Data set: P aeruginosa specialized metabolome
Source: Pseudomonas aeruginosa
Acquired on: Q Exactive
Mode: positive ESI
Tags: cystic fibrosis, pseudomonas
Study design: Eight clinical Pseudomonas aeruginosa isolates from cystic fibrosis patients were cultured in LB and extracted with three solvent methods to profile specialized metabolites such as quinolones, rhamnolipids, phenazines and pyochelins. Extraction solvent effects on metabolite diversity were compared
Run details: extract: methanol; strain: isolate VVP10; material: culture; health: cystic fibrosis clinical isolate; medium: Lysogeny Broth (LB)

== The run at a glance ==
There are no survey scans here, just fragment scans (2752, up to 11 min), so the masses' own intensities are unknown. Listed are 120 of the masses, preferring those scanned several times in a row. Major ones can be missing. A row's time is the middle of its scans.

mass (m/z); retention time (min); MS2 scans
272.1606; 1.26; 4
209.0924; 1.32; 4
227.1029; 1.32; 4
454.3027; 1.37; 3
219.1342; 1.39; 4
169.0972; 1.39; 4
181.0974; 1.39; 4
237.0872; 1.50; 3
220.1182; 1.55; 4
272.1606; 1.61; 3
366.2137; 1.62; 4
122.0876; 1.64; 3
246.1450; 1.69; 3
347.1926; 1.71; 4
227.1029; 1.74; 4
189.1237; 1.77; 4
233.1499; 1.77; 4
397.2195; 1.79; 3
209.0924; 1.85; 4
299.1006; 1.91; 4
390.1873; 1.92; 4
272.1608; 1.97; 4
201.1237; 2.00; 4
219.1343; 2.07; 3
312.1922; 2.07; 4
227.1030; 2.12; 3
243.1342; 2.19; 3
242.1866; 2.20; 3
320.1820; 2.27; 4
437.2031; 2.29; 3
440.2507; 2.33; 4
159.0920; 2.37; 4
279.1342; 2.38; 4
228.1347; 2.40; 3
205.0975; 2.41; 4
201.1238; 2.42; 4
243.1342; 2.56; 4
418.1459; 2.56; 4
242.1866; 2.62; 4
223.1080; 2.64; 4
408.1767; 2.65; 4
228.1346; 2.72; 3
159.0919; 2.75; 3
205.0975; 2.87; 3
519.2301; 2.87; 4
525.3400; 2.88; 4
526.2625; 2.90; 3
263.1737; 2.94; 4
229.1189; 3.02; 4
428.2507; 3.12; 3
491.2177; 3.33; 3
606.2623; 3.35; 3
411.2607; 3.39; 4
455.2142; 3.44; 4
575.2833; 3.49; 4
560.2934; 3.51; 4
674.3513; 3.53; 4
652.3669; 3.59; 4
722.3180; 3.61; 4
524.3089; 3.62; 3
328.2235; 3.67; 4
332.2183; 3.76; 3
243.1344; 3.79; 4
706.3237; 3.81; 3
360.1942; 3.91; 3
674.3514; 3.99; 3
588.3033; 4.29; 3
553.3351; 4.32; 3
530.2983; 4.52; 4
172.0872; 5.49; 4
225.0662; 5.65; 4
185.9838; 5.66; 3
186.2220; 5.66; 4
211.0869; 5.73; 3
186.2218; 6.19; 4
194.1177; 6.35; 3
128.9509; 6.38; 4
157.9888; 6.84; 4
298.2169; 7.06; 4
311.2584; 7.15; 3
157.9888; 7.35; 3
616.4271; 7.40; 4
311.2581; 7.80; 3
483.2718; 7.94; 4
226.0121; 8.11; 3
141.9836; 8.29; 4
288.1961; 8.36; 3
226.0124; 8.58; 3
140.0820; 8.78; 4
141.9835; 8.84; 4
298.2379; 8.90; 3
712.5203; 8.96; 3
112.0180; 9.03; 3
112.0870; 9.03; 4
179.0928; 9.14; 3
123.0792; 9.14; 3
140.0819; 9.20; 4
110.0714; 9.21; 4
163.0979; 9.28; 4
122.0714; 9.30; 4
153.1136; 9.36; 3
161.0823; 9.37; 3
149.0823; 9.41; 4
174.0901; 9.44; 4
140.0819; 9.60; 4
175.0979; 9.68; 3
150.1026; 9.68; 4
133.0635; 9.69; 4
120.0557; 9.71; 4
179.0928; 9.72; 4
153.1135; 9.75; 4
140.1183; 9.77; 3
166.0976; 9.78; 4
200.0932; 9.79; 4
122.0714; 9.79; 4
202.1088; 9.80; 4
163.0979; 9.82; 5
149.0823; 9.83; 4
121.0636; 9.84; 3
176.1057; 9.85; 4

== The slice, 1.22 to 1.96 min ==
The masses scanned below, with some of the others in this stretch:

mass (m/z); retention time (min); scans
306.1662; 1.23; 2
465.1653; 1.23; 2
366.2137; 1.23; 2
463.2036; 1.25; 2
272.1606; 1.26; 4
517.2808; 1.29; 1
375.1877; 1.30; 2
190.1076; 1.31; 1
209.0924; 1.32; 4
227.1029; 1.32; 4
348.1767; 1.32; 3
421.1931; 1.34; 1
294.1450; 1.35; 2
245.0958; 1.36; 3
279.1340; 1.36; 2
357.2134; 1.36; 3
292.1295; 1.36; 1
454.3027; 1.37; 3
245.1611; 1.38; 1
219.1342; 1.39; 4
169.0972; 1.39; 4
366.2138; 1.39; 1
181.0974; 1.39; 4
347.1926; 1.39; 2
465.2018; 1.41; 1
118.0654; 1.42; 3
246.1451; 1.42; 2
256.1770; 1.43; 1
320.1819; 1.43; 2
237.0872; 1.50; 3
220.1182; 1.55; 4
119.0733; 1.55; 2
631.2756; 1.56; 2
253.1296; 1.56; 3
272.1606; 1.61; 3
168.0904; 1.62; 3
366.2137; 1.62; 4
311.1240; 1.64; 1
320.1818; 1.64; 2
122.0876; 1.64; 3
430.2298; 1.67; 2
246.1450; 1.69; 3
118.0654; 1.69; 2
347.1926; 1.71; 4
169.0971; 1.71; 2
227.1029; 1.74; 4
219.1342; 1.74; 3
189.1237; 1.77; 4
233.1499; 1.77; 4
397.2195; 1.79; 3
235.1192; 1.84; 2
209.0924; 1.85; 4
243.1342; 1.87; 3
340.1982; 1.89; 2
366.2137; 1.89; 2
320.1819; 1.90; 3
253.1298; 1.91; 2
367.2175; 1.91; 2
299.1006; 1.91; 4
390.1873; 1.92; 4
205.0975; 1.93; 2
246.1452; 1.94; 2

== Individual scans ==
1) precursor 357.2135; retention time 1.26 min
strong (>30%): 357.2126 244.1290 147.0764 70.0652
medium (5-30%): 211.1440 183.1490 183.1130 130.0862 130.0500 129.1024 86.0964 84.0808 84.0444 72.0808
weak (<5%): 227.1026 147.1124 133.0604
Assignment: C16H29N4O5+; most likely C16H28N4O5 as [M+H]+. No structure assigned.
Chance of each structure for C16H28N4O5 [M+H]+:
- Leu-Pro-Gln, CC(C)CC(N)C(=O)N1CCCC1C(=O)NC(CCC(N)=O)C(=O)O 0.24
- Ile-Pro-Gln, CCC(C)C(N)C(=O)N1CCCC1C(=O)NC(CCC(N)=O)C(=O)O 0.15
- not listed 0.61
Annotated peaks:
- 357.2126 C16H29N4O5+ precursor
- 244.1290 C10H18N3O4+
- 211.1440 C11H19N2O2+
- 183.1490 C10H19N2O+
- 183.1130 C9H15N2O2+
- 147.1124 C6H15N2O2+
- 147.0764 C5H11N2O3+
- 130.0862 C6H12NO2+
- 130.0500 C5H8NO3+
- 129.1024 C6H13N2O+
- 86.0964 C5H12N+
- 84.0808 C5H10N+
- 84.0444 C4H6NO+
- 72.0808 C4H10N+
- 70.0652 C4H8N+

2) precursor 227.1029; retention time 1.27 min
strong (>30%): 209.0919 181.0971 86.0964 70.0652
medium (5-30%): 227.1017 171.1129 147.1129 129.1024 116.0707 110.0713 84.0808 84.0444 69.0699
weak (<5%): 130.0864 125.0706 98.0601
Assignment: [M+H]+ of C10H14N2O4; a weak lead is Cyclo(Pro-Glu), O=C(O)CCC1NC(=O)C2CCCN2C1=O or something close to it. Likely class: Carboxylic acids and derivatives.
Annotated peaks:
- 227.1017 C10H15N2O4+ precursor
- 209.0919 C10H13N2O3+ loss of H2O
- 181.0971 C9H13N2O2+ loss of CH2O2
- 171.1129 C8H15N2O2+ loss of C2O2
- 129.1024 C6H13N2O+ loss of C4H2O3
- 116.0707 C5H10NO2+
- 86.0964 C5H12N+
- 84.0808 C5H10N+
- 84.0444 C4H6NO+
- 70.0652 C4H8N+
- 69.0699 C5H9+

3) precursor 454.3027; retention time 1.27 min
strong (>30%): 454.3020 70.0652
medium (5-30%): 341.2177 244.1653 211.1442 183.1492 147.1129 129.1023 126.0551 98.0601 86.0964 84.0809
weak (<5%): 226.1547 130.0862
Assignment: C22H40N5O5+; most likely C22H39N5O5 as [M+H]+. No structure assigned. Likely class: Polypeptides.
Chance of each structure for C22H39N5O5 [M+H]+:
- CCC(C)C(N)C(=O)N1CCCC1C(=O)N1CCCC1C(=O)NC(CCCCN)C(=O)O (in silico) 0.20
- not listed 0.80
Annotated peaks:
- 454.3020 C22H40N5O5+ precursor
- 341.2177 C16H29N4O4+
- 244.1653 C11H22N3O3+
- 226.1547 C11H20N3O2+
- 211.1442 C11H19N2O2+
- 183.1492 C10H19N2O+
- 147.1129 C6H15N2O2+
- 130.0862 C6H12NO2+
- 129.1023 C6H13N2O+
- 126.0551 C6H8NO2+
- 98.0601 C5H8NO+
- 86.0964 C5H12N+
- 84.0809 C5H10N+
- 70.0652 C4H8N+

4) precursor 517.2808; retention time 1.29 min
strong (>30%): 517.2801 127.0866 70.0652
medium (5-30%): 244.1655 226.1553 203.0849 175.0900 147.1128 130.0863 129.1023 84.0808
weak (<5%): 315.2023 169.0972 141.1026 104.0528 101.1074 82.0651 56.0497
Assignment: C22H41N6O6S+; most likely C22H40N6O6S as [M+H]+. No structure assigned. Likely class: Polypeptides.
Chance of each structure for C22H40N6O6S [M+H]+:
- CSCCC(NC(=O)C(C)N)C(=O)NC(C)C(=O)N1CCCC1C(=O)NC(CCCCN)C(=O)O (in silico) 0.16
- not listed 0.84
Annotated peaks:
- 517.2801 C22H41N6O6S+ precursor
- 315.2023 C14H27N4O4+
- 244.1655 C11H22N3O3+
- 226.1553 C11H20N3O2+
- 175.0900 C7H15N2OS+
- 169.0972 C8H13N2O2+
- 147.1128 C6H15N2O2+
- 141.1026 C7H13N2O+
- 130.0863 C6H12NO2+
- 129.1023 C6H13N2O+
- 127.0866 C6H11N2O+
- 104.0528 C4H10NS+
- 101.1074 C5H13N2+
- 84.0808 C5H10N+
- 82.0651 C5H8N+
- 70.0652 C4H8N+
- 56.0497 C3H6N+

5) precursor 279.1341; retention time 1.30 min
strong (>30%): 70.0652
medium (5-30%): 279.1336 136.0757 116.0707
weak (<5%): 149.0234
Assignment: C14H19N2O4+; most likely C14H18N2O4 as [M+H]+. No structure assigned.
Annotated peaks:
- 279.1336 C14H19N2O4+ precursor
- 136.0757 C8H10NO+
- 116.0707 C5H10NO2+
- 70.0652 C4H8N+

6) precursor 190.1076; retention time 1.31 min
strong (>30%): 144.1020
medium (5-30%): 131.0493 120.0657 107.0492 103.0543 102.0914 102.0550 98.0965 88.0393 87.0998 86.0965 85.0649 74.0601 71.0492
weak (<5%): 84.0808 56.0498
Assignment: The ion is C8H16NO4+. Likely class: Carboxylic acids and derivatives.
Annotated peaks:
- 144.1020 C7H14NO2+ loss of CH2O2
- 120.0657 C4H10NO3+ loss of C4H6O
- 107.0492 C7H7O+
- 102.0914 C5H12NO+ loss of C3H4O3
- 102.0550 C4H8NO2+ loss of C4H8O2
- 98.0965 C6H12N+ loss of C2H4O4
- 88.0393 C3H6NO2+
- 86.0965 C5H12N+
- 85.0649 C5H9O+
- 84.0808 C5H10N+
- 74.0601 C3H8NO+
- 71.0492 C4H7O+

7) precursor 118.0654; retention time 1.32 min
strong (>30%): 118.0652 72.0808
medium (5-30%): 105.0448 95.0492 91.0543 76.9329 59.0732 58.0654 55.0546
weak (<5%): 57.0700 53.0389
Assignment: The ion is C8H8N+.

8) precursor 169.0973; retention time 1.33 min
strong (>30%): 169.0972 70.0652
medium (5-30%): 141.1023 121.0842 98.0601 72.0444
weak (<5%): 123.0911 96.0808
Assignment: [M+H]+ of C8H12N2O2; best candidate, uncertain: Cyclo(-Ala-Pro), CC1N=C(O)C2CCCN2C1=O.
Chance of each structure for C8H12N2O2 [M+H]+:
- Cyclo(-Ala-Pro), CC1N=C(O)C2CCCN2C1=O 0.70
- not listed 0.30
Annotated peaks:
- 169.0972 C8H13N2O2+ precursor
- 141.1023 C7H13N2O+ loss of CO
- 123.0911 C7H11N2+ loss of CH2O2
- 98.0601 C5H8NO+ loss of C3H5NO
- 96.0808 C6H10N+ loss of C2H3NO2
- 72.0444 C3H6NO+ loss of C5H7NO
- 70.0652 C4H8N+ loss of C4H5NO2

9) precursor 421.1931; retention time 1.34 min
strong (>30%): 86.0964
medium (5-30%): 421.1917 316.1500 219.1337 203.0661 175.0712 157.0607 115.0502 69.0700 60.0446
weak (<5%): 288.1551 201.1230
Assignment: C16H29N4O9+; most likely C16H28N4O9 as [M+H]+. No structure assigned. Likely class: Polypeptides.
Chance of each structure for C16H28N4O9 [M+H]+:
- CCC(C)C(NC(=O)C(CO)NC(=O)C(N)CC(=O)O)C(=O)NC(CO)C(=O)O (in silico) 0.06
- CCC(C)C(NC(=O)C(CC(=O)O)NC(=O)C(N)CO)C(=O)NC(CO)C(=O)O (in silico) 0.04
- not listed 0.90
Annotated peaks:
- 421.1917 C16H29N4O9+ precursor
- 316.1500 C13H22N3O6+
- 219.1337 C9H19N2O4+
- 203.0661 C7H11N2O5+
- 175.0712 C6H11N2O4+
- 157.0607 C6H9N2O3+
- 115.0502 C4H7N2O2+
- 86.0964 C5H12N+
- 69.0700 C5H9+
- 60.0446 C2H6NO+

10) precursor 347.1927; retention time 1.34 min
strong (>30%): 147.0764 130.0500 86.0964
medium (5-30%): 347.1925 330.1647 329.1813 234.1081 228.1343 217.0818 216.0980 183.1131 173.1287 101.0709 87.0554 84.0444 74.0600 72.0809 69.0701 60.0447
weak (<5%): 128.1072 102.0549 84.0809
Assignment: [M+H]+ of C14H26N4O6; a weak lead is Ile-Ser-Gln, CCC(C)C(N)C(=O)NC(CO)C(=O)NC(CCC(N)=O)C(=O)O or something close to it. Likely class: Polypeptides.
Chance of each structure for C14H26N4O6 [M+H]+:
- Ile-Ser-Gln, CCC(C)C(N)C(=O)NC(CO)C(=O)NC(CCC(N)=O)C(=O)O 0.26
- not listed 0.74
Annotated peaks:
- 347.1925 C14H27N4O6+ precursor
- 329.1813 C14H25N4O5+ loss of H2O
- 234.1081 C8H16N3O5+
- 228.1343 C10H18N3O3+
- 217.0818 C8H13N2O5+
- 216.0980 C8H14N3O4+
- 183.1131 C9H15N2O2+
- 173.1287 C8H17N2O2+
- 147.0764 C5H11N2O3+
- 130.0500 C5H8NO3+
- 128.1072 C7H14NO+
- 102.0549 C4H8NO2+
- 101.0709 C4H9N2O+
- 87.0554 C3H7N2O+
- 86.0964 C5H12N+
- 84.0809 C5H10N+
- 84.0444 C4H6NO+
- 74.0600 C3H8NO+
- 72.0809 C4H10N+
- 69.0701 C5H9+
- 60.0447 C2H6NO+

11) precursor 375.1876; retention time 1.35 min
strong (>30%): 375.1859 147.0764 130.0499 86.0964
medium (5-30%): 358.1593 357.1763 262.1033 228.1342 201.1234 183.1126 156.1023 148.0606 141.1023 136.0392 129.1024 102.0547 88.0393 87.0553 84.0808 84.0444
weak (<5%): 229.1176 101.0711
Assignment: [M+H]+ of C15H26N4O7; a weak lead is Asp-Ile-Gln, CCC(C)C(NC(=O)C(N)CC(=O)O)C(=O)NC(CCC(N)=O)C(=O)O or something close to it. Likely class: Polypeptides.
Chance of each structure for C15H26N4O7 [M+H]+:
- Asp-Ile-Gln, CCC(C)C(NC(=O)C(N)CC(=O)O)C(=O)NC(CCC(N)=O)C(=O)O 0.37
- not listed 0.63
Annotated peaks:
- 375.1859 C15H27N4O7+ precursor
- 357.1763 C15H25N4O6+ loss of H2O
- 262.1033 C9H16N3O6+
- 229.1176 C10H17N2O4+
- 228.1342 C10H18N3O3+
- 201.1234 C9H17N2O3+
- 183.1126 C9H15N2O2+
- 156.1023 C8H14NO2+
- 148.0606 C5H10NO4+
- 147.0764 C5H11N2O3+
- 141.1023 C7H13N2O+
- 136.0392 C7H6NO2+
- 130.0499 C5H8NO3+
- 129.1024 C6H13N2O+
- 102.0547 C4H8NO2+
- 101.0711 C4H9N2O+
- 88.0393 C3H6NO2+
- 87.0553 C3H7N2O+
- 86.0964 C5H12N+
- 84.0808 C5H10N+
- 84.0444 C4H6NO+

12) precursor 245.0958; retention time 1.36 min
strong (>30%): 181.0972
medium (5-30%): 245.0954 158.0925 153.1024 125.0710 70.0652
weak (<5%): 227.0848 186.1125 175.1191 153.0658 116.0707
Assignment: [M+H]+ of C10H16N2O3S; a weak lead is Cyclo(L-Pro-OMet), C[S+]([O-])CCC1NC(=O)C2CCCN2C1=O or something close to it. Likely class: Carboxylic acids and derivatives.
Annotated peaks:
- 245.0954 C10H17N2O3S+ precursor
- 181.0972 C9H13N2O2+ loss of CH4OS
- 153.1024 C8H13N2O+ loss of C2H4O2S
- 125.0710 C6H9N2O+
- 70.0652 C4H8N+

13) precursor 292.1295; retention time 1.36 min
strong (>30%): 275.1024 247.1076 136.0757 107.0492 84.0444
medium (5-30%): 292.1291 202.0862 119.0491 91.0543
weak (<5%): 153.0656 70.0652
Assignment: The ion is C14H18N3O4+. Likely class: Carboxylic acids and derivatives.
Chance of each structure for C14H17N3O4 [M+H]+:
- NC(=O)CCC1NC(=O)C(Cc2ccc(O)cc2)NC1=O (in silico) 0.12
- not listed 0.88
Annotated peaks:
- 292.1291 C14H18N3O4+ precursor
- 275.1024 C14H15N2O4+ loss of NH3
- 247.1076 C13H15N2O3+ loss of CH3NO
- 202.0862 C12H12NO2+ loss of C2H6N2O2
- 153.0656 C7H9N2O2+
- 136.0757 C8H10NO+
- 119.0491 C8H7O+
- 107.0492 C7H7O+
- 91.0543 C7H7+
- 84.0444 C4H6NO+

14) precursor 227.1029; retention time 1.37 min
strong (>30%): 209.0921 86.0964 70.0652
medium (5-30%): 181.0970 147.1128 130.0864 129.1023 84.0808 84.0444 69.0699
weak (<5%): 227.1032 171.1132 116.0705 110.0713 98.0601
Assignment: [M+H]+ of C10H14N2O4; a weak lead is Cyclo(Pro-Glu), O=C(O)CCC1NC(=O)C2CCCN2C1=O or something close to it. Likely class: Carboxylic acids and derivatives.
Annotated peaks:
- 227.1032 C10H15N2O4+ precursor
- 209.0921 C10H13N2O3+ loss of H2O
- 181.0970 C9H13N2O2+ loss of CH2O2
- 171.1132 C8H15N2O2+ loss of C2O2
- 130.0864 C6H12NO2+ loss of C4H3NO2
- 129.1023 C6H13N2O+ loss of C4H2O3
- 86.0964 C5H12N+
- 84.0808 C5H10N+
- 84.0444 C4H6NO+
- 70.0652 C4H8N+
- 69.0699 C5H9+

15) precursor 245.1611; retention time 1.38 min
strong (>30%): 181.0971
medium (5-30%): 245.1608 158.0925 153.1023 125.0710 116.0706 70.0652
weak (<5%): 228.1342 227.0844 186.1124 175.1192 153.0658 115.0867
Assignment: C10H21N4O3+; most likely C10H20N4O3 as [M+H]+. No structure assigned. Likely class: Carboxylic acids and derivatives.
Annotated peaks:
- 245.1608 C10H21N4O3+ precursor
- 186.1124 C9H16NO3+ loss of CH5N3
- 181.0971 C9H13N2O2+
- 175.1192 C6H15N4O2+ loss of C4H6O
- 158.0925 C6H12N3O2+ loss of C4H9NO
- 153.1023 C8H13N2O+ loss of C2H8N2O2
- 125.0710 C6H9N2O+
- 116.0706 C5H10NO2+
- 70.0652 C4H8N+

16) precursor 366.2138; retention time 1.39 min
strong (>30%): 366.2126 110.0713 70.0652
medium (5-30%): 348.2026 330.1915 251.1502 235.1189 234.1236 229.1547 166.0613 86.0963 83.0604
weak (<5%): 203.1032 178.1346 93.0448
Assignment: C17H28N5O4+; most likely C17H27N5O4 as [M+H]+. No structure assigned.
Chance of each structure for C17H27N5O4 [M+H]+:
- CC(C)CC(NC(=O)C1CCCN1C(=O)C(N)Cc1cnc[nH]1)C(=O)O 0.28
- CCC(C)C(NC(=O)C1CCCN1C(=O)C(N)Cc1cnc[nH]1)C(=O)O 0.17
- not listed 0.55
Annotated peaks:
- 366.2126 C17H28N5O4+ precursor
- 348.2026 C17H26N5O3+ loss of H2O
- 330.1915 C17H24N5O2+ loss of 2 H2O
- 251.1502 C12H19N4O2+
- 235.1189 C11H15N4O2+
- 234.1236 C12H16N3O2+
- 229.1547 C11H21N2O3+
- 166.0613 C7H8N3O2+
- 110.0713 C5H8N3+
- 93.0448 C5H5N2+
- 86.0963 C5H12N+
- 83.0604 C4H7N2+
- 70.0652 C4H8N+

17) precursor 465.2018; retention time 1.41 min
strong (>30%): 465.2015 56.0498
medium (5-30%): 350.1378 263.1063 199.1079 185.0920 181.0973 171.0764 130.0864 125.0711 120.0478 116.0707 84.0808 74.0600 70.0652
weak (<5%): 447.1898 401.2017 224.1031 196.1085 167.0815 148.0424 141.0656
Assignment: C18H33N4O8S+; most likely C18H32N4O8S as [M+H]+. No structure assigned. Likely class: Polypeptides.
Chance of each structure for C18H32N4O8S [M+H]+:
- CC(O)C(N)C(=O)NC(C(=O)NC(CCS(C)=O)C(=O)N1CCCC1C(=O)O)C(C)O (in silico) 0.13
- not listed 0.87
Annotated peaks:
- 465.2015 C18H33N4O8S+ precursor
- 447.1898 C18H31N4O7S+ loss of H2O
- 350.1378 C13H24N3O6S+
- 263.1063 C10H19N2O4S+
- 224.1031 C10H14N3O3+
- 199.1079 C9H15N2O3+
- 196.1085 C9H14N3O2+
- 185.0920 C8H13N2O3+
- 181.0973 C9H13N2O2+
- 171.0764 C7H11N2O3+
- 167.0815 C8H11N2O2+
- 148.0424 C5H10NO2S+
- 141.0656 C6H9N2O2+
- 130.0864 C6H12NO2+
- 125.0711 C6H9N2O+
- 120.0478 C4H10NOS+
- 116.0707 C5H10NO2+
- 84.0808 C5H10N+
- 74.0600 C3H8NO+
- 70.0652 C4H8N+
- 56.0498 C3H6N+

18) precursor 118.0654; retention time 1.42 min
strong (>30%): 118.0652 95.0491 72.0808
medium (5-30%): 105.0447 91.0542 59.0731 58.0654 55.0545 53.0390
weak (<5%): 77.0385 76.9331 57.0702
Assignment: Ion formula probably C8H8N+.

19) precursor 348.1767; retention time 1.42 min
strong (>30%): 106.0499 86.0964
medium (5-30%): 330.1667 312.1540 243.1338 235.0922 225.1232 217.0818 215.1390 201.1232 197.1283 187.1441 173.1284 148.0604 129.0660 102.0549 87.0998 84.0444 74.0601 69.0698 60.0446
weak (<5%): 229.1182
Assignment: [M+H]+ of C14H25N3O7; a weak lead is Glu-Leu-Ser, CC(C)CC(NC(=O)C(N)CCC(=O)O)C(=O)NC(CO)C(=O)O or something close to it. Likely class: Polypeptides.
Chance of each structure for C14H25N3O7 [M+H]+:
- Glu-Leu-Ser, CC(C)CC(NC(=O)C(N)CCC(=O)O)C(=O)NC(CO)C(=O)O 0.05
- Leu-Glu-Ser, CC(C)CC(N)C(=O)NC(CCC(=O)O)C(=O)NC(CO)C(=O)O 0.04
- Ile-Glu-Ser, CCC(C)C(N)C(=O)NC(CCC(=O)O)C(=O)NC(CO)C(=O)O 0.04
- not listed 0.87
Annotated peaks:
- 330.1667 C14H24N3O6+ loss of H2O
- 243.1338 C11H19N2O4+
- 235.0922 C8H15N2O6+
- 229.1182 C10H17N2O4+
- 225.1232 C11H17N2O3+
- 217.0818 C8H13N2O5+
- 215.1390 C10H19N2O3+
- 201.1232 C9H17N2O3+
- 197.1283 C10H17N2O2+
- 187.1441 C9H19N2O2+
- 173.1284 C8H17N2O2+
- 148.0604 C5H10NO4+
- 129.0660 C5H9N2O2+
- 106.0499 C3H8NO3+
- 102.0549 C4H8NO2+
- 86.0964 C5H12N+
- 84.0444 C4H6NO+
- 74.0601 C3H8NO+
- 69.0698 C5H9+
- 60.0446 C2H6NO+

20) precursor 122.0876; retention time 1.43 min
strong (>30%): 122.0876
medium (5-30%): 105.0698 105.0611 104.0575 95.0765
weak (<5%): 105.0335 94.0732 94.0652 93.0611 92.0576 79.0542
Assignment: Ion formula probably C8H10N+. What was isolated is the M+2 isotope of that ion.

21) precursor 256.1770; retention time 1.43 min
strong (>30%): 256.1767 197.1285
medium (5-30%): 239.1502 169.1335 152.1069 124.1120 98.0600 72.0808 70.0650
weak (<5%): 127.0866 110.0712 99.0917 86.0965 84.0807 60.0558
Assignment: C11H22N5O2+; most likely C11H21N5O2 as [M+H]+. No structure assigned. Likely class: Carboxylic acids and derivatives.
Chance of each structure for C11H21N5O2 [M+H]+:
- CC(C)C1NC(=O)C(CCCNC(=N)N)NC1=O (in silico) 0.18
- not listed 0.82
Annotated peaks:
- 256.1767 C11H22N5O2+ precursor
- 239.1502 C11H19N4O2+ loss of NH3
- 197.1285 C10H17N2O2+ loss of CH5N3
- 169.1335 C9H17N2O+ loss of C2H5N3O
- 152.1069 C9H14NO+
- 127.0866 C6H11N2O+
- 124.1120 C8H14N+
- 99.0917 C5H11N2+
- 98.0600 C5H8NO+
- 86.0965 C5H12N+
- 84.0807 C5H10N+
- 72.0808 C4H10N+
- 70.0650 C4H8N+

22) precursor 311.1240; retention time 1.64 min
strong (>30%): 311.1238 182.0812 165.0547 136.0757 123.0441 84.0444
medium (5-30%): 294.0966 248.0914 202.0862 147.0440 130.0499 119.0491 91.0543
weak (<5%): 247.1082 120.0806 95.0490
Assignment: Glutamyltyrosine, C14H18N2O6, [M+H]+, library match (level 2). SMILES NC(CCC(=O)NC(Cc1ccc(O)cc1)C(=O)O)C(=O)O. Belongs to Organic acids and derivatives > Carboxylic acids and derivatives.
Annotated peaks:
- 311.1238 C14H19N2O6+ precursor
- 294.0966 C14H16NO6+ loss of NH3
- 248.0914 C13H14NO4+ loss of CH5NO2
- 202.0862 C12H12NO2+
- 182.0812 C9H12NO3+
- 165.0547 C9H9O3+
- 147.0440 C9H7O2+
- 136.0757 C8H10NO+ tyrosine immonium
- 130.0499 C5H8NO3+
- 123.0441 C7H7O2+
- 119.0491 C8H7O+
- 95.0490 C6H7O+
- 91.0543 C7H7+ benzyl/tropylium
- 84.0444 C4H6NO+

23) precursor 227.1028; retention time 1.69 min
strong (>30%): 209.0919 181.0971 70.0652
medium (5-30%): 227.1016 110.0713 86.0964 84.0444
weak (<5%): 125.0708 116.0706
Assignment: The ion is C10H15N2O4+. Likely class: Carboxylic acids and derivatives.
Annotated peaks:
- 227.1016 C10H15N2O4+ precursor
- 209.0919 C10H13N2O3+ loss of H2O
- 181.0971 C9H13N2O2+ loss of CH2O2
- 125.0708 C6H9N2O+
- 86.0964 C5H12N+
- 84.0444 C4H6NO+
- 70.0652 C4H8N+

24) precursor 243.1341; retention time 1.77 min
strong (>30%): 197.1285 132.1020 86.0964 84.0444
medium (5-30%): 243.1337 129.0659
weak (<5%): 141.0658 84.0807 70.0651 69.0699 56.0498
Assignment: The ion is C11H19N2O4+.
Annotated peaks:
- 243.1337 C11H19N2O4+ precursor
- 197.1285 C10H17N2O2+ loss of CH2O2
- 132.1020 C6H14NO2+
- 129.0659 C5H9N2O2+
- 86.0964 C5H12N+
- 84.0807 C5H10N+
- 84.0444 C4H6NO+
- 70.0651 C4H8N+
- 69.0699 C5H9+

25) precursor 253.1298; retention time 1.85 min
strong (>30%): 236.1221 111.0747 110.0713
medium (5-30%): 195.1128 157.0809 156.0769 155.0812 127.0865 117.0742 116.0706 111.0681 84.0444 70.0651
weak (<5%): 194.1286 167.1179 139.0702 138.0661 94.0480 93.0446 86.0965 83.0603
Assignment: C11H17N4O3+; most likely C11H16N4O3 as [M+H]+. No structure assigned. Likely class: Carboxylic acids and derivatives.
Chance of each structure for C11H16N4O3 [M+H]+:
- Pro-His, O=C(O)C(Cc1cnc[nH]1)NC(=O)C1CCCN1 0.52
- Histidylproline, NC(Cc1c[nH]cn1)C(=O)N1CCCC1C(=O)O 0.12
- not listed 0.36
Annotated peaks:
- 195.1128 C10H15N2O2+ loss of CH2N2O
- 156.0769 C6H10N3O2+ loss of C5H7NO
- 155.0812 C7H11N2O2+ loss of C4H6N2O
- 127.0865 C6H11N2O+
- 116.0706 C5H10NO2+
- 110.0713 C5H8N3+
- 84.0444 C4H6NO+
- 83.0603 C4H7N2+
- 70.0651 C4H8N+

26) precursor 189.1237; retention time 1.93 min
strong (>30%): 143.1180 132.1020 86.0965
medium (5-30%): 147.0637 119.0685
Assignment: C8H17N2O3+; most likely C8H16N2O3 as [M+H]+. No structure assigned.
Chance of each structure for C8H16N2O3 [M+H]+:
- Gly-Ile, CCC(C)C(NC(=O)CN)C(=O)O 0.15
- Gly-Leu, CC(C)CC(NC(=O)CN)C(=O)O 0.12
- not listed 0.73
Annotated peaks:
- 143.1180 C7H15N2O+ loss of CH2O2
- 132.1020 C6H14NO2+ loss of C2H3NO
- 86.0965 C5H12N+

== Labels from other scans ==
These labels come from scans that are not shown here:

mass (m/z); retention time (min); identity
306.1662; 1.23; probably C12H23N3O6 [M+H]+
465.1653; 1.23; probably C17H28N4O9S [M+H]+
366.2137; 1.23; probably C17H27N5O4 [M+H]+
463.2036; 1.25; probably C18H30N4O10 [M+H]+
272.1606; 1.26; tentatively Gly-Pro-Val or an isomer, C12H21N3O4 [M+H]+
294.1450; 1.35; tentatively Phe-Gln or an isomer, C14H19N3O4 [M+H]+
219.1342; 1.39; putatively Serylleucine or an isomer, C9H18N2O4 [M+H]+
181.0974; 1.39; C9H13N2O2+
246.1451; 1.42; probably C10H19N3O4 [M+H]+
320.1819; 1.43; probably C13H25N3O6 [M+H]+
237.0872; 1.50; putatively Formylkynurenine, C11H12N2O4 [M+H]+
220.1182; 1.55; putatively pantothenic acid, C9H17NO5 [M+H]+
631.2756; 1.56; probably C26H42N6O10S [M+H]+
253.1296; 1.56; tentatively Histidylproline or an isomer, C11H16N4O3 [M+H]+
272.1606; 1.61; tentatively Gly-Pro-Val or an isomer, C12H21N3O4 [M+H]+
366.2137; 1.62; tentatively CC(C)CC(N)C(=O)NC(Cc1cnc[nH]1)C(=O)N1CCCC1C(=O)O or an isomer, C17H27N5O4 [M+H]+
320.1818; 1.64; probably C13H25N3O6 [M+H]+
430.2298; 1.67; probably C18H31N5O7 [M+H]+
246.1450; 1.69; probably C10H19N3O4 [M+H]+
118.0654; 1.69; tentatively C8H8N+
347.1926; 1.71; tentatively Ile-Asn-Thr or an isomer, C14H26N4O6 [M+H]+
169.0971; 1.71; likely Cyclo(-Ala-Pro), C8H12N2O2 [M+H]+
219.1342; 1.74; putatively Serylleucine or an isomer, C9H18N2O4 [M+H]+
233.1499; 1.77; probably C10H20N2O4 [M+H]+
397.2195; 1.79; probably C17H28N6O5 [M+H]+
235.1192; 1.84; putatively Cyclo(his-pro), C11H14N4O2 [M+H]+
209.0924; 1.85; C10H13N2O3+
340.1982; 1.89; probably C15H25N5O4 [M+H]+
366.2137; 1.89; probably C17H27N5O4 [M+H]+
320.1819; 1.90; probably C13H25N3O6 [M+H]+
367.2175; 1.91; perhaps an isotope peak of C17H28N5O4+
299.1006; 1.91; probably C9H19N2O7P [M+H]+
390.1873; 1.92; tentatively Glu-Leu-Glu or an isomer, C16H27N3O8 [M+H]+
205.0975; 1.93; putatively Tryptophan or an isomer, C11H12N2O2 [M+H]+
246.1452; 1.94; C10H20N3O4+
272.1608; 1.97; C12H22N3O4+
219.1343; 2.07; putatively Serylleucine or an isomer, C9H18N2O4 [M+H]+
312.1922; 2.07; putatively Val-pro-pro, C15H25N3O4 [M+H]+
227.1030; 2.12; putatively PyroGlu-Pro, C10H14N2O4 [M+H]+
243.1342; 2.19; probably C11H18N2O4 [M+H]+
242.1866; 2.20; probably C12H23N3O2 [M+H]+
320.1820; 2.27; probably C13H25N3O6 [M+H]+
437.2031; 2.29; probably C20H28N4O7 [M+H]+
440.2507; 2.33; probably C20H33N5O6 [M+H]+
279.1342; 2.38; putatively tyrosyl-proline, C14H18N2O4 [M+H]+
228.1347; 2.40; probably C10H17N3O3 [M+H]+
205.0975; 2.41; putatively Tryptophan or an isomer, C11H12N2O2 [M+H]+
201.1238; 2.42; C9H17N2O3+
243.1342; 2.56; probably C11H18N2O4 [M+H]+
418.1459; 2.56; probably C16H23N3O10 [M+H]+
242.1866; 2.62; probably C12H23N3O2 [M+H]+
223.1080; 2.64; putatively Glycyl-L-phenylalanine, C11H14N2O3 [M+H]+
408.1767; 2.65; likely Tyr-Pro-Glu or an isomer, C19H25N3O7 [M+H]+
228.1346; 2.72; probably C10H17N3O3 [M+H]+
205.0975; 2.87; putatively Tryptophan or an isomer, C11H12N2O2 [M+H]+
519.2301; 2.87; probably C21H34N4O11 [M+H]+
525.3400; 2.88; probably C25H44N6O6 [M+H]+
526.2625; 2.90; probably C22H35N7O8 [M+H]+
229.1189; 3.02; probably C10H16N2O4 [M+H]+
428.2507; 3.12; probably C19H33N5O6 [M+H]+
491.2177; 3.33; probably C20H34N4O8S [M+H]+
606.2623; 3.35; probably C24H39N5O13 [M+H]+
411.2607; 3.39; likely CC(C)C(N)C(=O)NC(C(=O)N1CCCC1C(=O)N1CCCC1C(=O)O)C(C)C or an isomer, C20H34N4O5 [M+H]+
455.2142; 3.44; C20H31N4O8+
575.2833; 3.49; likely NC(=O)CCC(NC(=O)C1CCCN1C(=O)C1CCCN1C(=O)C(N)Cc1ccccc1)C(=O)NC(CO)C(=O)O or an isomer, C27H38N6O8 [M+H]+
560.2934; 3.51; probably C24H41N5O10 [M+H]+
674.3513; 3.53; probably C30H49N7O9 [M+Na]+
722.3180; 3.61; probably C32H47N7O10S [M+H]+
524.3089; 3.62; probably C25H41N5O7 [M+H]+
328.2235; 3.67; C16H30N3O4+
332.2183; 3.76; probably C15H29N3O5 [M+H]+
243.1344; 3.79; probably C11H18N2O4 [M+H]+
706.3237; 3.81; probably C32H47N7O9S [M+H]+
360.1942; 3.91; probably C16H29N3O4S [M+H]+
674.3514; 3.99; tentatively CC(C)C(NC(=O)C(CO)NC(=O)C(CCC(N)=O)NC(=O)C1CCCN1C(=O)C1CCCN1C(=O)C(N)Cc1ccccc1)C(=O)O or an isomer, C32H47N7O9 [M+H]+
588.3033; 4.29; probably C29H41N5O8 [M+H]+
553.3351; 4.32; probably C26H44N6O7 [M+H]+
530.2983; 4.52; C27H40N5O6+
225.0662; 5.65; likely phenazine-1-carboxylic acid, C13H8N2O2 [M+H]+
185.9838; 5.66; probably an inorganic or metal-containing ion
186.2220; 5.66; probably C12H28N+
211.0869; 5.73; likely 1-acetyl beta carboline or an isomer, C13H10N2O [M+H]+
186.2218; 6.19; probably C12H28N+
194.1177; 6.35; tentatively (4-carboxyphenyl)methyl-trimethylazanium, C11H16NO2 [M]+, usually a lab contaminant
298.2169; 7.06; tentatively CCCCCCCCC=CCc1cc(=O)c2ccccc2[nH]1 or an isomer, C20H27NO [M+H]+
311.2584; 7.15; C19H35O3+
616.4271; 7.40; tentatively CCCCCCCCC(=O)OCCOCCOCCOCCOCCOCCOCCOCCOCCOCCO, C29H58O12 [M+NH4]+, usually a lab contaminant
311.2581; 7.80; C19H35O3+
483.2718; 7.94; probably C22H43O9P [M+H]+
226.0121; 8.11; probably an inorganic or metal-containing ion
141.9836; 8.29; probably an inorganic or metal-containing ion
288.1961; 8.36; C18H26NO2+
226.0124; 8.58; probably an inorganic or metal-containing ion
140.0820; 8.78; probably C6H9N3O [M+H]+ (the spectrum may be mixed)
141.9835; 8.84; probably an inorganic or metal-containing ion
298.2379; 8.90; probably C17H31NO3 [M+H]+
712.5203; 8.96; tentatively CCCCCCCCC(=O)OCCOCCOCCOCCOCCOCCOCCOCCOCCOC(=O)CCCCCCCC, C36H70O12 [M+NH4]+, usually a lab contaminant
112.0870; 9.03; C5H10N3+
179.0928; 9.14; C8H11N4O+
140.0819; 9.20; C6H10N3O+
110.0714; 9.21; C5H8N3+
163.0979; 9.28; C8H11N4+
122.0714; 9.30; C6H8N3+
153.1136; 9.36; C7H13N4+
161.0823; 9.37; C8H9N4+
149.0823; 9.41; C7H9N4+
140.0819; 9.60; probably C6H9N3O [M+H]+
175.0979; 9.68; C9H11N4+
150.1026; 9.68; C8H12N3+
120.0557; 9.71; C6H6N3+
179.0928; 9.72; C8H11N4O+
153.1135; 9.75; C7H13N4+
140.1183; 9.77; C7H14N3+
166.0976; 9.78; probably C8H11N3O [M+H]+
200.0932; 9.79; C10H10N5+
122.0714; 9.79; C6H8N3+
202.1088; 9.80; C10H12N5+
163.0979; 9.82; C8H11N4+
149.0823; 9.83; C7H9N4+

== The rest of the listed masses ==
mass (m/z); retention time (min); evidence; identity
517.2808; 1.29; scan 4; probably C22H40N6O6S [M+H]+
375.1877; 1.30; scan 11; tentatively Asp-Ile-Gln or an isomer, C15H26N4O7 [M+H]+
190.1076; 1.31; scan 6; C8H16NO4+
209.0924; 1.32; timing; probably [M+H-H2O]+ of the molecule that gives 227.1029 (tentatively Cyclo(Pro-Glu) or an isomer)
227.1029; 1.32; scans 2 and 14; tentatively Cyclo(Pro-Glu) or an isomer, C10H14N2O4 [M+H]+
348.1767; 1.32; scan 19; tentatively Glu-Leu-Ser or an isomer, C14H25N3O7 [M+H]+
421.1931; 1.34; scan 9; probably C16H28N4O9 [M+H]+
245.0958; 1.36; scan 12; tentatively Cyclo(L-Pro-OMet) or an isomer, C10H16N2O3S [M+H]+
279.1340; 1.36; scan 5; probably C14H18N2O4 [M+H]+
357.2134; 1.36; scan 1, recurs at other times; probably C16H28N4O5 [M+H]+ (perhaps background, or a peak's tail)
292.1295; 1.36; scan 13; C14H18N3O4+
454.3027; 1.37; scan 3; probably C22H39N5O5 [M+H]+
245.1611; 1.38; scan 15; probably C10H20N4O3 [M+H]+
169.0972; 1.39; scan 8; tentatively Cyclo(-Ala-Pro), C8H12N2O2 [M+H]+
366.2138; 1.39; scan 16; probably C17H27N5O4 [M+H]+
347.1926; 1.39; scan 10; tentatively Ile-Ser-Gln or an isomer, C14H26N4O6 [M+H]+
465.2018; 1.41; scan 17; probably C18H32N4O8S [M+H]+
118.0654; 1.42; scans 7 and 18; probably C8H8N+
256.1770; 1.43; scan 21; probably C11H21N5O2 [M+H]+
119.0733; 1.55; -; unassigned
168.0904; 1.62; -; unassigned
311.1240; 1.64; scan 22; putatively Glutamyltyrosine, C14H18N2O6 [M+H]+
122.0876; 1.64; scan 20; perhaps an isotope peak of C8H10N+
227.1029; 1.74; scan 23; C10H15N2O4+
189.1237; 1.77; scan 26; probably C8H16N2O3 [M+H]+
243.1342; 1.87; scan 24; C11H19N2O4+
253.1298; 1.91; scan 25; probably C11H16N4O3 [M+H]+
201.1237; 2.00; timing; probably [M+H-H2O]+ of the molecule that gives 219.1343 (putatively Serylleucine or an isomer)
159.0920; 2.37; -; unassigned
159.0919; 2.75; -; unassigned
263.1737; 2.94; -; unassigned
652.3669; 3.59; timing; probably [M+H]+ of the molecule that gives 674.3513 (C30H49N7O9)
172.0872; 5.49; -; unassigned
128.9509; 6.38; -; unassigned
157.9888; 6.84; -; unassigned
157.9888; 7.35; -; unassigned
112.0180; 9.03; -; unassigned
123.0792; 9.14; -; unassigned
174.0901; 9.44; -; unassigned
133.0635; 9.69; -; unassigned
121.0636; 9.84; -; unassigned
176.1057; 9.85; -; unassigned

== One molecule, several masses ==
- At 1.32 min, 2 masses probably come from one molecule, tentatively Cyclo(Pro-Glu) or an isomer (C10H14N2O4): 227.1029 [M+H]+ and 209.0924 [M+H-H2O]+.
- At 2.07 min, 2 masses probably come from one molecule, putatively Serylleucine or an isomer (C9H18N2O4): 219.1343 [M+H]+ and 201.1237 [M+H-H2O]+.
- At 3.53 min, 2 masses probably come from one molecule, C30H49N7O9: 674.3513 [M+Na]+ and 652.3669 [M+H]+.